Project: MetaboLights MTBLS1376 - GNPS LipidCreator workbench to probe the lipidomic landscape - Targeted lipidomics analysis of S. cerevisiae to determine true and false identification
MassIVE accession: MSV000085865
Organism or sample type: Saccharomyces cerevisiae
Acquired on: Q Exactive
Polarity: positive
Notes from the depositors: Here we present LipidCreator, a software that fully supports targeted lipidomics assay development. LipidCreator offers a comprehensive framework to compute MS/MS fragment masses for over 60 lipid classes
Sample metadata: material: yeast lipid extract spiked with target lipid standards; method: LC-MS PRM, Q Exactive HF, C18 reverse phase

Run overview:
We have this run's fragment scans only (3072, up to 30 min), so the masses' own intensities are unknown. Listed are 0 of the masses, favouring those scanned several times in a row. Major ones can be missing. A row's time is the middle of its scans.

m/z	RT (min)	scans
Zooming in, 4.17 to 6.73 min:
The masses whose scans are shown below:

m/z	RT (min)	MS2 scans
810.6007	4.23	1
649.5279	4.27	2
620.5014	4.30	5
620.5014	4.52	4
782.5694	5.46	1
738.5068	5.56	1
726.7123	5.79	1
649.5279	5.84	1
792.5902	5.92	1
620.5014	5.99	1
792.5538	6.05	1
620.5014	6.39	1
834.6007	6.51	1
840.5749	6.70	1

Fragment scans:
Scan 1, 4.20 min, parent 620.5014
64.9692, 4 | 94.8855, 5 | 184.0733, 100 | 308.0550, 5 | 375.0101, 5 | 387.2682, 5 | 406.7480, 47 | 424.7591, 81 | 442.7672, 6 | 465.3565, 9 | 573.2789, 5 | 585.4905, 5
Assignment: Best ion formula, uncertain: C34H71NO6P+. This scan alone may not settle the call. Some main peaks are unassigned, so the spectrum may be mixed.

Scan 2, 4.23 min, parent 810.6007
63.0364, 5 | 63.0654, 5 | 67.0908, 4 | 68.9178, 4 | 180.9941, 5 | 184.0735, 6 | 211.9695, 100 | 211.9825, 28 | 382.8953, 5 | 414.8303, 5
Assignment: Best ion formula, uncertain: C46H85NO8P+.

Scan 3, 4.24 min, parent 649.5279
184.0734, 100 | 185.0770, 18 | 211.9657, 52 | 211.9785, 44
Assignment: Fragments are those of a sphingomyelin. Mass fits SM 30:0;O2, C35H73N2O6P, as [M+H]+.

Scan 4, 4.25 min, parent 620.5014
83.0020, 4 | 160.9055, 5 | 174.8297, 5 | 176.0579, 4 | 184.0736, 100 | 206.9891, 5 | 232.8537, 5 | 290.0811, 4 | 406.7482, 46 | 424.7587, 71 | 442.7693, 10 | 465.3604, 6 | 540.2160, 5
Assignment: Best ion formula, uncertain: C34H71NO6P+. This scan alone may not settle the call. Some main peaks are unassigned, so the spectrum may be mixed.

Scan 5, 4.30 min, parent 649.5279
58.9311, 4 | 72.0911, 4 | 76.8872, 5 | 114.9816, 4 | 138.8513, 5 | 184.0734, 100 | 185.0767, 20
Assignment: SM 30:0;O2, C35H73N2O6P, [M+H]+; sphingomyelin by its class-specific fragments. Only the total of carbons and double bonds is known.

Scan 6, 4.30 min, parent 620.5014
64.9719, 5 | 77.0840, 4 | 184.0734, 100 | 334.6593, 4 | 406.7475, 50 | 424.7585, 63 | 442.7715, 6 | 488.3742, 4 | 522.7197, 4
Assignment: Best ion formula, uncertain: C34H71NO6P+. This scan alone may not settle the call. Some main peaks are unassigned, so the spectrum may be mixed.

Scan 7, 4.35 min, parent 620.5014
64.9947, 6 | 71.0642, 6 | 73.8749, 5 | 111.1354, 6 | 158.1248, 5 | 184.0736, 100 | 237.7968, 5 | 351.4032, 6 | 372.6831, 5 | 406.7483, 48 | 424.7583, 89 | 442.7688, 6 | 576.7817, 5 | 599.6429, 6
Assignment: Best ion formula, uncertain: C34H71NO6P+. This scan alone may not settle the call. Some main peaks are unassigned, so the spectrum may be mixed.

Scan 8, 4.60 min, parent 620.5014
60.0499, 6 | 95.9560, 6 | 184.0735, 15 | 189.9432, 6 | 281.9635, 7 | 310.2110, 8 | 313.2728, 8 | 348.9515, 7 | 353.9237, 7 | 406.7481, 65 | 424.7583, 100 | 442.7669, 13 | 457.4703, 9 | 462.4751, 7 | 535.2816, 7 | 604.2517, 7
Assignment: Best ion formula, uncertain: C34H71NO6P+. This scan alone may not settle the call. Some main peaks are unassigned, so the spectrum may be mixed.

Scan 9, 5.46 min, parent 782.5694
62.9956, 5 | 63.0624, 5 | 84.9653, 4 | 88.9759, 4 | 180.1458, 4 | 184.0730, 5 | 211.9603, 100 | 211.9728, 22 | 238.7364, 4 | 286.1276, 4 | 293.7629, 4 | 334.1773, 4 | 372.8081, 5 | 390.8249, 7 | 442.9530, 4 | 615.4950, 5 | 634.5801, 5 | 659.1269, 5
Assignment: Best ion formula, uncertain: C44H81NO8P+.

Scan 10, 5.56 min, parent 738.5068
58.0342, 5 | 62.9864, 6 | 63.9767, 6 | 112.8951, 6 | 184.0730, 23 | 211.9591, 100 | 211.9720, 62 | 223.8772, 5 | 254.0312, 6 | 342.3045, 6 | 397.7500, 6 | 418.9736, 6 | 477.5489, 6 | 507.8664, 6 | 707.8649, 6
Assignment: Formula candidates: C41H73NO8P+, score 0.45.

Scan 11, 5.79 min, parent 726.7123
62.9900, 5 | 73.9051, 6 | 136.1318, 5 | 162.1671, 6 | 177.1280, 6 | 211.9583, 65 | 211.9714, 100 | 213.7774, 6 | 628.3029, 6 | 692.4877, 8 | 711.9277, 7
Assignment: Best ion formula, uncertain: C49H92NO2+. Some main peaks are unassigned, so the spectrum may be mixed.

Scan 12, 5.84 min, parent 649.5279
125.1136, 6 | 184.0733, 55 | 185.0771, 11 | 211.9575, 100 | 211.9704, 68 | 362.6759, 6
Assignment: sphingomyelin; SM 30:0;O2; C35H73N2O6P; [M+H]+.

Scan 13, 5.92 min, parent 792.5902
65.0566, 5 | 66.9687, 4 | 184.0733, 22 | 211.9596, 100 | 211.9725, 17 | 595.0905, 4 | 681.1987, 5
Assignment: Best ion formula, uncertain: C46H83NO7P+. Some main peaks are unassigned, so the spectrum may be mixed.

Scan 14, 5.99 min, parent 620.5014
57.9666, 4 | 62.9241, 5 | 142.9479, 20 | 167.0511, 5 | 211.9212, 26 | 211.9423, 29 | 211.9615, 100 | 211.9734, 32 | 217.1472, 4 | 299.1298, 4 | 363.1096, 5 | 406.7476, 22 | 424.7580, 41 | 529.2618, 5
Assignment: Likely inorganic or metal-containing ion.

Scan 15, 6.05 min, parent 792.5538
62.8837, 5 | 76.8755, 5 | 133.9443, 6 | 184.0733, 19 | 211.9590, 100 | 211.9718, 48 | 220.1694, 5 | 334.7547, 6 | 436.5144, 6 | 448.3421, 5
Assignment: Best ion formula, uncertain: C45H79NO8P+.
Annotated peaks:
  m/z 448.3421 C27H46NO4+
  m/z 220.1694 C14H22NO+

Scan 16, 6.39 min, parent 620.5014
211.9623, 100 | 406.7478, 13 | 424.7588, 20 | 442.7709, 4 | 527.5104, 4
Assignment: Likely inorganic or metal-containing ion.

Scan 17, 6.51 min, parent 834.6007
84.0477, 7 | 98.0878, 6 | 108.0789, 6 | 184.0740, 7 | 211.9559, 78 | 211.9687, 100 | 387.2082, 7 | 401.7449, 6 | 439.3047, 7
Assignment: Best ion formula, uncertain: C48H85NO8P+. Some main peaks are unassigned, so the spectrum may be mixed.

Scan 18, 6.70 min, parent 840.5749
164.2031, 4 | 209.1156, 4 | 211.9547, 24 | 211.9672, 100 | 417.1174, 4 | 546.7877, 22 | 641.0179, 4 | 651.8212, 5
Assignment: Best ion formula, uncertain: C46H83NO10P+.

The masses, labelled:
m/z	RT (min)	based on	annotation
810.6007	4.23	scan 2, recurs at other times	tentatively C46H85NO8P+ (perhaps background, or a peak's tail)
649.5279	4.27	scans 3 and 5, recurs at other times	SM 30:0;O2, C35H73N2O6P [M+H]+ (perhaps background, or a peak's tail)
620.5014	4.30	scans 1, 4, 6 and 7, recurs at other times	tentatively C34H71NO6P+ (the spectrum may be mixed) (perhaps background, or a peak's tail)
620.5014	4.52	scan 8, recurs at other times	tentatively C34H71NO6P+ (the spectrum may be mixed) (perhaps background, or a peak's tail)
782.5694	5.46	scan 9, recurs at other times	tentatively C44H81NO8P+ (perhaps background, or a peak's tail)
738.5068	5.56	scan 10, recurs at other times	unlabelled (perhaps background, or a peak's tail)
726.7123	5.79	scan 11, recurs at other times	tentatively C49H92NO2+ (the spectrum may be mixed) (perhaps background, or a peak's tail)
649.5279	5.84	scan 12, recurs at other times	SM 30:0;O2, C35H73N2O6P [M+H]+ (perhaps background, or a peak's tail)
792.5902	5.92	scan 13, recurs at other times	tentatively C46H83NO7P+ (the spectrum may be mixed) (perhaps background, or a peak's tail)
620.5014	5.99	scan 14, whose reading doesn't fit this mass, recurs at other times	unlabelled (perhaps background, or a peak's tail)
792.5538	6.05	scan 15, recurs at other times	tentatively C45H79NO8P+ (perhaps background, or a peak's tail)
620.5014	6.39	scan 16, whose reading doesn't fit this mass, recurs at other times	unlabelled (perhaps background, or a peak's tail)
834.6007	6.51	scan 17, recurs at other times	tentatively C48H85NO8P+ (the spectrum may be mixed) (perhaps background, or a peak's tail)
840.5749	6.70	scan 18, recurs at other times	tentatively C46H83NO10P+ (perhaps background, or a peak's tail)